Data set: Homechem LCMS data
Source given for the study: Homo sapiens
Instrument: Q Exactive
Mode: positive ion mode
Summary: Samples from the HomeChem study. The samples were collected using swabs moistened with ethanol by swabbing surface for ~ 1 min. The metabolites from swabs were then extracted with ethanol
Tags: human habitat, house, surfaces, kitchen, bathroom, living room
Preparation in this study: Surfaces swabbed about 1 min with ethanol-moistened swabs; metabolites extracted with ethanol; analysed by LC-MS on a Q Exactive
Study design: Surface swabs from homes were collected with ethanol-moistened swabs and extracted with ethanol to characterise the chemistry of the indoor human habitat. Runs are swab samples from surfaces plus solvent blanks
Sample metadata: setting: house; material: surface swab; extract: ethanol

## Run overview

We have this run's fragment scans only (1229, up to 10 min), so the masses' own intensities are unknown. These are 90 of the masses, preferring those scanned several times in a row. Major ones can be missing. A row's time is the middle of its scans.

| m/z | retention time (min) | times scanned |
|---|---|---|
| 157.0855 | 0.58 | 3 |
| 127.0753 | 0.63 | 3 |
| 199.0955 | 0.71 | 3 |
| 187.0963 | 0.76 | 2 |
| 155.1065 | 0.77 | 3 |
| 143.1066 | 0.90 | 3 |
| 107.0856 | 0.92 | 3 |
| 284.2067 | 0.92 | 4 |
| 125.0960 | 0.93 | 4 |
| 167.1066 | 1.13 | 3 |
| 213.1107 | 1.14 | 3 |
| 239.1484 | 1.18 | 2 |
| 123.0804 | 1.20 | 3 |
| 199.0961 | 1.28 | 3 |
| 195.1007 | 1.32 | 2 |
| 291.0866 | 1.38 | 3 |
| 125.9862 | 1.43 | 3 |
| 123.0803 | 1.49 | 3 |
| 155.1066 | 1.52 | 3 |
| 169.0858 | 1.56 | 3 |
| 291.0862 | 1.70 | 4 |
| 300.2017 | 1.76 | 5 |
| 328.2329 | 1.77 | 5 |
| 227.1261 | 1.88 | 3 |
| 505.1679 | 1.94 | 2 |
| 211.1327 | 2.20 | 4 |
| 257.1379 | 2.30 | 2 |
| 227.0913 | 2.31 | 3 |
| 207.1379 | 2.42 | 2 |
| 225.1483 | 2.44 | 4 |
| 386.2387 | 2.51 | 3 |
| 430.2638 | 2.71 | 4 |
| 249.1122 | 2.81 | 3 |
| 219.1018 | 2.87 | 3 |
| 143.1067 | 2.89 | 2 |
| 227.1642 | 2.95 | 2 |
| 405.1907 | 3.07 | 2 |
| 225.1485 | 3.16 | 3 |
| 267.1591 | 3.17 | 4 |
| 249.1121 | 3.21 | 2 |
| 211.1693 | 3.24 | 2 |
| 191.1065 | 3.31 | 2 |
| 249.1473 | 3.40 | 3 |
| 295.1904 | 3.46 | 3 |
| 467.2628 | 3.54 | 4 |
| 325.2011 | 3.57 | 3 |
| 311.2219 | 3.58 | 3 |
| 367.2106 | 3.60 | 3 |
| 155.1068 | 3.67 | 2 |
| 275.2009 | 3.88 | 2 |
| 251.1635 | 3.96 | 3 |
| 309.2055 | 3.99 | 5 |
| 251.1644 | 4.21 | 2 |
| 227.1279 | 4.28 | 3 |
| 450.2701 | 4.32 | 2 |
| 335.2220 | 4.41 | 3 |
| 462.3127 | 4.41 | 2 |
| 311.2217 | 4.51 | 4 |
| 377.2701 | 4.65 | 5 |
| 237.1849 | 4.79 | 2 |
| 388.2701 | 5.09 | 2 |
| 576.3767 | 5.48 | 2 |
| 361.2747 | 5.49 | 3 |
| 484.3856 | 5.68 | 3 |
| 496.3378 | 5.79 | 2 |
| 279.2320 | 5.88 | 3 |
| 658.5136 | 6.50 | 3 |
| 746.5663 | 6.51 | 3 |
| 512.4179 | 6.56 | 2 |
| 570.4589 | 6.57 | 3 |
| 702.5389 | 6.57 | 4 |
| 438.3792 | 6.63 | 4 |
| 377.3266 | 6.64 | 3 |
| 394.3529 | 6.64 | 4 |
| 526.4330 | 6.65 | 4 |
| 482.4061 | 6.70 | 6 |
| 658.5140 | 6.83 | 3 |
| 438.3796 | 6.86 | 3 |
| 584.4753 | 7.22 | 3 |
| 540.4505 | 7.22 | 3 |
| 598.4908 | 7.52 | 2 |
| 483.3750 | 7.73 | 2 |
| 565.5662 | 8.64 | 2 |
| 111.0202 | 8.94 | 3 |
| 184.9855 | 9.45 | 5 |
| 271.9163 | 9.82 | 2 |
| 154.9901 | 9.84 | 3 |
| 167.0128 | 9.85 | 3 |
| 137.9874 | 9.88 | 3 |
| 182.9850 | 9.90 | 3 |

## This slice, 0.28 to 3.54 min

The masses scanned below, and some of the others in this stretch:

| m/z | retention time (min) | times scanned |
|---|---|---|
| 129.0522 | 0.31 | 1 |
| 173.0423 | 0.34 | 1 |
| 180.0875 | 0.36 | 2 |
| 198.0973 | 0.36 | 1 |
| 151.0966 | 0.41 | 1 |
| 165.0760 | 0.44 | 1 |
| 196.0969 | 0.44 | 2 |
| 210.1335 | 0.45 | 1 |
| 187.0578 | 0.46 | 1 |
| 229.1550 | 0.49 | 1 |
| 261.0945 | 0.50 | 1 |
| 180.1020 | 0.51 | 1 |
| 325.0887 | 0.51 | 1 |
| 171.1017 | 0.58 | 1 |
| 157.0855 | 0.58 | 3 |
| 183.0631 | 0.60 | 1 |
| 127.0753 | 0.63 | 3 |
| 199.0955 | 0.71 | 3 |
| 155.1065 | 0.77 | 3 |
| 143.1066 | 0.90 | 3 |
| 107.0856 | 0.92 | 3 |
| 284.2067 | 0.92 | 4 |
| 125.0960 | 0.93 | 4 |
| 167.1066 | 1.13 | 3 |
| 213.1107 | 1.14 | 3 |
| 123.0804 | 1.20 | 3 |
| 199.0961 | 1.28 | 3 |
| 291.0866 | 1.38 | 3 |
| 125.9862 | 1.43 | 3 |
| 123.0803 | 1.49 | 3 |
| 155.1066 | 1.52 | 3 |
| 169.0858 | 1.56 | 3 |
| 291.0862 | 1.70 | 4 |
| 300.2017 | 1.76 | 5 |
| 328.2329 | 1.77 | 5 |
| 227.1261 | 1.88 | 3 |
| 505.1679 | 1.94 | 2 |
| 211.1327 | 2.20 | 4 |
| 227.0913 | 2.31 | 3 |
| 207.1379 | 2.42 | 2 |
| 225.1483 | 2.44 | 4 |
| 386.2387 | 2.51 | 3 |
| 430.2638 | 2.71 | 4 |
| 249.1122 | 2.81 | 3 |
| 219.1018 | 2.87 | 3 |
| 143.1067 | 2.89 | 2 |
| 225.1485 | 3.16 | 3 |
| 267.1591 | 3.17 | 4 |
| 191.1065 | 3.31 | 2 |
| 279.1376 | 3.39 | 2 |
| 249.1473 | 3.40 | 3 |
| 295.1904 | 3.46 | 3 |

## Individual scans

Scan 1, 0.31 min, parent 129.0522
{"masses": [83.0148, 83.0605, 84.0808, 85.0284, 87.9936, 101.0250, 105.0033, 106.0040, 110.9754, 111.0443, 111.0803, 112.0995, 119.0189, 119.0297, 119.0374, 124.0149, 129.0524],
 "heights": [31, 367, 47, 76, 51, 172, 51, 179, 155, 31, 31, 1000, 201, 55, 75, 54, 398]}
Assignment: Small ions: 85.0284 C4H5O2+, 83.0605 C4H7N2+.

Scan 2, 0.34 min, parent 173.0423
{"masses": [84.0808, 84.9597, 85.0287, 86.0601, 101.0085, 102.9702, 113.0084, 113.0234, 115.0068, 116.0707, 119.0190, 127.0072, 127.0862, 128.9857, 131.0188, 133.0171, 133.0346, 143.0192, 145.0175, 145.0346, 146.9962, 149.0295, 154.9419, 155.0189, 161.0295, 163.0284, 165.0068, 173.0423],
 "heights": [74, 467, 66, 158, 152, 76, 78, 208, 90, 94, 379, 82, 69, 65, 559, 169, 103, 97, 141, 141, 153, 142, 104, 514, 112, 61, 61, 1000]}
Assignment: No annotation.

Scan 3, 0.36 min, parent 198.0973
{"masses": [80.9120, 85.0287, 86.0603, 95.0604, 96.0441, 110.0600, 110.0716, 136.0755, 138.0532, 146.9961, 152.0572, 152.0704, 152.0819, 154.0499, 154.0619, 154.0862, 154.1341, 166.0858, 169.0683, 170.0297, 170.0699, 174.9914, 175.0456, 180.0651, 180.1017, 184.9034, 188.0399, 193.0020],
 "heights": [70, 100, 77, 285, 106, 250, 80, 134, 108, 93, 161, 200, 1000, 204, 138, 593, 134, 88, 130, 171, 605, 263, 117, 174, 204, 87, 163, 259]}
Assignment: Best ion formula, uncertain: C6H16NO6+. A better scan would help confirm this.

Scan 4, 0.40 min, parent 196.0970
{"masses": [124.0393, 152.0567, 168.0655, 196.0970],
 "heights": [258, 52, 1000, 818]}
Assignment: Ion C10H14NO3+, likely [M]+ of C10H14NO3; structure open.
Structure candidates for C10H14NO3 [M]+, most likely first:
0.17 CCOC(=O)c1ccc[n+](CCO)c1 (in silico)
0.04 CCOC(=O)c1cc[n+](CCO)cc1 (in silico)
0.79 other
Peak formulas, by exact mass:
196.0970 C10H14NO3+ precursor
168.0655 C8H10NO3+ (C2H4 lost)
124.0393 C6H6NO2+ (C4H8O lost)

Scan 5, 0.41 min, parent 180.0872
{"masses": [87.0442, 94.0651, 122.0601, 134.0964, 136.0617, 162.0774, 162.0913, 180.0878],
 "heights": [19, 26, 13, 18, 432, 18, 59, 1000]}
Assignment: Best ion formula, uncertain: C7H10N5O+.
Structure candidates for C7H9N5O [M+H]+, most likely first:
0.29 2-(6-aminopurin-9-yl)ethanol, Nc1ncnc2c1ncn2CCO
0.11 2-(6-imino-7H-purin-1-yl)ethanol, N=c1c2[nH]cnc2ncn1CCO
0.60 other
Peak formulas, by exact mass:
180.0878 C7H10N5O+ precursor
162.0774 C7H8N5+ (H2O lost)
136.0617 C5H6N5+ (C2H4O lost)

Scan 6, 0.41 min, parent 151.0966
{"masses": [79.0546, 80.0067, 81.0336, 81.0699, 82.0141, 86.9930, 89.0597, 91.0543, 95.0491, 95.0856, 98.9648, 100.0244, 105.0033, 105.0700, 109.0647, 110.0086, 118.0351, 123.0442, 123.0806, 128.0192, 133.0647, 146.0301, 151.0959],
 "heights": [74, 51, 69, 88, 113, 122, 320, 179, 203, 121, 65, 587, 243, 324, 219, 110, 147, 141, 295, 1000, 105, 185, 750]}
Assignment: The ion is C6H15O4+. Much of the strong signal is not assigned to this ion.

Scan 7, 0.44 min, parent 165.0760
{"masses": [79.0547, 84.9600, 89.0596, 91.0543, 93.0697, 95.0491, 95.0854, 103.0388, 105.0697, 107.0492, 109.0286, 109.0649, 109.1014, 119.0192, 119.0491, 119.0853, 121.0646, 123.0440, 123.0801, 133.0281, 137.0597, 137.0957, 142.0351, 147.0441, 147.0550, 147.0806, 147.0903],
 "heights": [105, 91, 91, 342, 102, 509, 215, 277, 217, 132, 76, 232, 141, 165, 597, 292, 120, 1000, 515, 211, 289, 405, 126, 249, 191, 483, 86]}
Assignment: Best ion formula, uncertain: C6H13O5+. This spectrum alone may not be enough to confirm it. Much of the strong signal is not assigned to this ion.

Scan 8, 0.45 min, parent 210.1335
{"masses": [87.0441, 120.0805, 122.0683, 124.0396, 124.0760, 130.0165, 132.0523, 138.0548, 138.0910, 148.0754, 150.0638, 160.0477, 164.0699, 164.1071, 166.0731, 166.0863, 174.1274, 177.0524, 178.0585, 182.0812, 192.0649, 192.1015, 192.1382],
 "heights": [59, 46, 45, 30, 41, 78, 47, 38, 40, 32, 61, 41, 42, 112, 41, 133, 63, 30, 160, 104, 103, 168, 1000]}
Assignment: The ion is C8H20NO5+. Another ion of the same compound would help confirm this. Much of the strong signal is not assigned to this ion.

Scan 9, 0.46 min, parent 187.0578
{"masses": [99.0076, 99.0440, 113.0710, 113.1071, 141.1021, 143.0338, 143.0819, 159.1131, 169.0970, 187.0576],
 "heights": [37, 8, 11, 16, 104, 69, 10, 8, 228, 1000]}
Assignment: Best ion formula, uncertain: C6H12NaO5+. Another ion of the same compound would help confirm this.

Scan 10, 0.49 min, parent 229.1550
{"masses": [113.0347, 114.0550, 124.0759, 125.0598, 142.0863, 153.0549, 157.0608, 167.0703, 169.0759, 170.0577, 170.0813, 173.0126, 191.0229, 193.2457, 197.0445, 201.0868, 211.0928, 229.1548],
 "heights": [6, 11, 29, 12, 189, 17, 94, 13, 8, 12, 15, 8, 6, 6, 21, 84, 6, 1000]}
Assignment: Best ion formula, uncertain: C11H21N2O3+.
Peak formulas, by exact mass:
229.1548 C11H21N2O3+ precursor
170.0813 C8H12NO3+ (C3H9N lost)
157.0608 C6H9N2O3+ (C5H12 lost)
142.0863 C7H12NO2+ (C4H9NO lost)
125.0598 C7H9O2+
124.0759 C7H10NO+
114.0550 C5H8NO2+

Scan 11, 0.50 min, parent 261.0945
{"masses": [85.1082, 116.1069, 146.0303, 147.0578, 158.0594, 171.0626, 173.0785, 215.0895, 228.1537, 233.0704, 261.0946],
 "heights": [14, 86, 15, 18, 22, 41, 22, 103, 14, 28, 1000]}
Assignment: Ion C9H18NaO7+, likely [M+Na]+ of C9H18O7; structure open.

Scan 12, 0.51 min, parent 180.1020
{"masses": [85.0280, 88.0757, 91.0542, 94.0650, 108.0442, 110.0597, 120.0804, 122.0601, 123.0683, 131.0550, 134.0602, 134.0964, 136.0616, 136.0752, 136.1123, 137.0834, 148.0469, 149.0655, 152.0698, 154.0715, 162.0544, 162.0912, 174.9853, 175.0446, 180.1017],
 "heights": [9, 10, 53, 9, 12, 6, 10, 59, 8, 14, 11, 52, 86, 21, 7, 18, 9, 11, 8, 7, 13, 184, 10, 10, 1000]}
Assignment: Ion C10H14NO2+, likely [M+H]+ of C10H13NO2; structure open.
Structure candidates for C10H13NO2 [M+H]+, most likely first:
0.06 Maltoxazine, O=C1CCC2=C1N1CCCC1OC2
0.04 CC(O)=C1CC(=O)C2=C1CCCN2
0.90 other
Peak formulas, by exact mass:
180.1017 C10H14NO2+ precursor
162.0912 C10H12NO+ (H2O lost)
152.0698 C8H10NO2+ (C2H4 lost)
136.1123 C9H14N+ (CO2 lost)
136.0752 C8H10NO+ (C2H4O lost)
134.0964 C9H12N+ (CH2O2 lost)
134.0602 C8H8NO+ (C2H6O lost)
122.0601 C7H8NO+ (C3H6O lost)
120.0804 C8H10N+ (C2H4O2 lost)
108.0442 C6H6NO+ (C4H8O lost)
94.0650 C6H8N+ (C4H6O2 lost)
91.0542 C7H7+ (C3H7NO2 lost)
88.0757 C4H10NO+ (C6H4O lost)
85.0280 C4H5O2+ (C6H9N lost)

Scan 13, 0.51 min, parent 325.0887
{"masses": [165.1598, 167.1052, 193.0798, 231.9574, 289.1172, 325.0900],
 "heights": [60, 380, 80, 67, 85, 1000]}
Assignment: Formula candidates: C14H18ClN4OS+, score 0.13.

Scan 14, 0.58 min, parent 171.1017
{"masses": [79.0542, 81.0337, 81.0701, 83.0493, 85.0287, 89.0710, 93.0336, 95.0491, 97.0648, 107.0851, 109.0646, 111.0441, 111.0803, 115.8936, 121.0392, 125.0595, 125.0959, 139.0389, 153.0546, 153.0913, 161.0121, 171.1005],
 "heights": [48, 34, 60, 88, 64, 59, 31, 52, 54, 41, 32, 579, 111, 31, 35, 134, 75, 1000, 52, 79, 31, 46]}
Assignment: Ion C9H15O3+, likely [M+H]+ of C9H14O3; structure open. Much of the strong signal is not assigned to this ion.

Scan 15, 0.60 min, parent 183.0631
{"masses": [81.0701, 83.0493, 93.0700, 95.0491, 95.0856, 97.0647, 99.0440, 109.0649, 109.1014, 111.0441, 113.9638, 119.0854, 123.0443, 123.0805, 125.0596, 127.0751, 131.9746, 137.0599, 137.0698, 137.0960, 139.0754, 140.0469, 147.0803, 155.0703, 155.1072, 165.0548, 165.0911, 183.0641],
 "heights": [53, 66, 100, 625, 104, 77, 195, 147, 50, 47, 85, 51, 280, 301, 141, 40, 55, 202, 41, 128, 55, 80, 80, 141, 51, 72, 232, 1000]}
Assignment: Small ions: 125.0596 C7H9O2+, 111.0441 C6H7O2+, 99.0440 C5H7O2+, 97.0647 C6H9O+, 83.0493 C5H7O+, 81.0701 C6H9+.

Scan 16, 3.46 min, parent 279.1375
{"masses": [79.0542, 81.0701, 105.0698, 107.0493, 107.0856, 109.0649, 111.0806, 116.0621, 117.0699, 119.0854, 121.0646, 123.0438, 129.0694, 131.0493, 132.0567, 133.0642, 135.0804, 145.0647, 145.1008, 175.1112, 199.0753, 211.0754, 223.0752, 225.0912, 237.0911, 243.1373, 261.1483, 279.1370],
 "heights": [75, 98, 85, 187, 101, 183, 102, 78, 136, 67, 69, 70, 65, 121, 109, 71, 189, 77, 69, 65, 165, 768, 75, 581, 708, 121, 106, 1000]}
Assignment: Best ion formula, uncertain: C19H19O2+.
Structure candidates, most likely first:
0.05 Oc1ccc2cc1Oc1ccc(cc1)CCC(O)CCC=C2 as [M+H-H2O]+ (in silico)
0.04 Oc1ccc2cc1Oc1ccc(cc1)CCC=CC=CC2 as [M+H]+
0.03 Oc1ccc2cc1Oc1ccc(cc1)CCC=CC(O)CC2 as [M+H-H2O]+
0.88 other
Peak formulas, by exact mass:
279.1370 C19H19O2+ precursor
237.0911 C16H13O2+ (C3H6 lost)
225.0912 C15H13O2+ (C4H6 lost)
223.0752 C15H11O2+ (C4H8 lost)
211.0754 C14H11O2+ (C5H8 lost)
199.0753 C13H11O2+ (C6H8 lost)
175.1112 C12H15O+
145.1008 C11H13+
145.0647 C10H9O+
135.0804 C9H11O+
133.0642 C9H9O+
132.0567 C9H8O+•
131.0493 C9H7O+
129.0694 C10H9+
123.0438 C7H7O2+
121.0646 C8H9O+
119.0854 C9H11+
117.0699 C9H9+
116.0621 C9H8+•
111.0806 C7H11O+
109.0649 C7H9O+
107.0856 C8H11+
107.0493 C7H7O+
105.0698 C8H9+
81.0701 C6H9+
79.0542 C6H7+

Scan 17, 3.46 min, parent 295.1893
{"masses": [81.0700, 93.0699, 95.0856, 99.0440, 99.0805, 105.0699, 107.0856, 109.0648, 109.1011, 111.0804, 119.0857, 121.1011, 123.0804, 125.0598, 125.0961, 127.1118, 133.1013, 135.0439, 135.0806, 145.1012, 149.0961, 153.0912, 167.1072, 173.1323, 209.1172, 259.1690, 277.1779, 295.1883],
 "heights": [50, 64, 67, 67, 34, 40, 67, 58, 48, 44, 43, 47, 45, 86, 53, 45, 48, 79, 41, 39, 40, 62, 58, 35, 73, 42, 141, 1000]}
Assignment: Precursor loses H2O to 277.1779, 2 H2O to 259.1690. Small ions: 173.1323 C13H17+, 167.1072 C10H15O2+, 149.0961 C10H13O+, 145.1012 C11H13+, 135.0806 C9H11O+, 133.1013 C10H13+, 127.1118 C8H15O+, 125.0961 C8H13O+, 125.0598 C7H9O2+, 123.0804 C8H11O+, 121.1011 C9H13+, 119.0857 C9H11+, 111.0804 C7H11O+, 109.1011 C8H13+, 109.0648 C7H9O+, 107.0856 C8H11+, 105.0699 C8H9+, 99.0805 C6H11O+, 99.0440 C5H7O2+, 95.0856 C7H11+, 93.0699 C7H9+, 81.0700 C6H9+.

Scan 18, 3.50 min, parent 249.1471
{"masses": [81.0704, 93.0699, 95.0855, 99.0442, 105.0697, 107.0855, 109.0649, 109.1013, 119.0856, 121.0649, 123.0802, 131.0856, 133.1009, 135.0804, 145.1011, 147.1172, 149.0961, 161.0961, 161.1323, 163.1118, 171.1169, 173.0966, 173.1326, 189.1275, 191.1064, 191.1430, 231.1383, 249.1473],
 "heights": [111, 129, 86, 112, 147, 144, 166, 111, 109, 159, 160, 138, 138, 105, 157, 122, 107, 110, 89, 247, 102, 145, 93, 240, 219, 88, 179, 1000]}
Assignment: The ion is C15H21O3+. A better scan would help confirm this.
Peak formulas, by exact mass:
249.1473 C15H21O3+ precursor
231.1383 C15H19O2+ (H2O lost)
191.1430 C13H19O+ (C2H2O2 lost)
191.1064 C12H15O2+ (C3H6O lost)
189.1275 C13H17O+ (C2H4O2 lost)
173.1326 C13H17+ (C2H4O3 lost)
173.0966 C12H13O+ (C3H8O2 lost)
171.1169 C13H15+ (C2H6O3 lost)
163.1118 C11H15O+ (C4H6O2 lost)
161.1323 C12H17+ (C3H4O3 lost)
161.0961 C11H13O+ (C4H8O2 lost)
149.0961 C10H13O+
147.1172 C11H15+
145.1011 C11H13+
135.0804 C9H11O+
133.1009 C10H13+
131.0856 C10H11+
123.0802 C8H11O+
121.0649 C8H9O+
119.0856 C9H11+
109.1013 C8H13+
109.0649 C7H9O+
107.0855 C8H11+
105.0697 C8H9+
99.0442 C5H7O2+
95.0855 C7H11+
93.0699 C7H9+
81.0704 C6H9+

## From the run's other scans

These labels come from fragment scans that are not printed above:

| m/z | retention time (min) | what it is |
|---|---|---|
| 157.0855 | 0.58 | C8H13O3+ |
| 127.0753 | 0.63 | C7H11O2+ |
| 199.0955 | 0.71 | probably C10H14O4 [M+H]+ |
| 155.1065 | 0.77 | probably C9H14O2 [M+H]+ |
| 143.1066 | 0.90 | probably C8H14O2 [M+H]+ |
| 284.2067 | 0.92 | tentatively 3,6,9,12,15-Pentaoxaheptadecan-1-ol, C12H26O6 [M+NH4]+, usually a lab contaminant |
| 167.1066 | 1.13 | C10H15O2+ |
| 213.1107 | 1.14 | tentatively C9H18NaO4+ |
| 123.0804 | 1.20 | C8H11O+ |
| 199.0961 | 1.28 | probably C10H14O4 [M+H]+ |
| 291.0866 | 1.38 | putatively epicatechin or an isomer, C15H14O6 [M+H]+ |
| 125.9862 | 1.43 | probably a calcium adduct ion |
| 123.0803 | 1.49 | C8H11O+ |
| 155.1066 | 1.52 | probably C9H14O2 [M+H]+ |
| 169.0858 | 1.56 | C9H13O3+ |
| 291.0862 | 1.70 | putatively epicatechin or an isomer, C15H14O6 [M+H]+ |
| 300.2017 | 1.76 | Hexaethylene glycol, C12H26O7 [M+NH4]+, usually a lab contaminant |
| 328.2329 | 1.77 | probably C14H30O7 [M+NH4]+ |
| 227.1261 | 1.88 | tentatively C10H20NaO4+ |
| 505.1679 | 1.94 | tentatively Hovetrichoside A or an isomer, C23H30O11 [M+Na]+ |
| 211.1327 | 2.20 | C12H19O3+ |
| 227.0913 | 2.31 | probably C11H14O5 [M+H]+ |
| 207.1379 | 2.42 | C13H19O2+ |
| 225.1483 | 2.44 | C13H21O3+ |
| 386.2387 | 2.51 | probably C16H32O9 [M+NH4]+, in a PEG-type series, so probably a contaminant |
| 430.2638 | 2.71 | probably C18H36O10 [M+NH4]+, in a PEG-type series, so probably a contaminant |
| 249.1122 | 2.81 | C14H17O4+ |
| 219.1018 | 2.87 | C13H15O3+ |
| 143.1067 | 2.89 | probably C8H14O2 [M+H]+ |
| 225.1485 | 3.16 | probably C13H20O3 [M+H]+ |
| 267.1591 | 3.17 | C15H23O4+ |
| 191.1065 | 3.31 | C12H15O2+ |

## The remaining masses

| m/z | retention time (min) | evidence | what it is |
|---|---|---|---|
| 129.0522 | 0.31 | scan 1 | unlabelled |
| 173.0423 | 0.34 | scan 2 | unlabelled |
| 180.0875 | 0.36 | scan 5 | tentatively C7H10N5O+ |
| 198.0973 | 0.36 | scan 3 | tentatively C6H16NO6+ |
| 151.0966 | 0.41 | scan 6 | probably C6H15O4+ (the spectrum may be mixed) |
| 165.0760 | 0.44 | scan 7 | tentatively C6H13O5+ (the spectrum may be mixed) |
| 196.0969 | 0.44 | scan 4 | probably C10H14NO3 [M]+ |
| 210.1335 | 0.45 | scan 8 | probably C8H20NO5+ (the spectrum may be mixed) |
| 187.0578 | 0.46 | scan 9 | tentatively C6H12NaO5+ |
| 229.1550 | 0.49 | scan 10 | tentatively C11H21N2O3+ |
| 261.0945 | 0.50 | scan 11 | probably C9H18O7 [M+Na]+ |
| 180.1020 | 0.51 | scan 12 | probably C10H13NO2 [M+H]+ |
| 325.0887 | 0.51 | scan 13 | unlabelled |
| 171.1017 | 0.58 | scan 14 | probably C9H14O3 [M+H]+ (the spectrum may be mixed) |
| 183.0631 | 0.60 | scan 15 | unlabelled |
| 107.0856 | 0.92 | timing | probably [M+H-2H2O]+ of the molecule that gives 143.1066 (C8H14O2) |
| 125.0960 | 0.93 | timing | probably [M+H-H2O]+ of the molecule that gives 143.1066 (C8H14O2) |
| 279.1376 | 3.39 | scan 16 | tentatively C19H19O2+ |
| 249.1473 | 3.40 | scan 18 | probably C15H21O3+ |
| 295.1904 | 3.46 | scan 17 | unlabelled |

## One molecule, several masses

- At 0.90 min, 3 masses probably come from one molecule, C8H14O2: 143.1066 [M+H]+, 125.0960 [M+H-H2O]+ and 107.0856 [M+H-2H2O]+.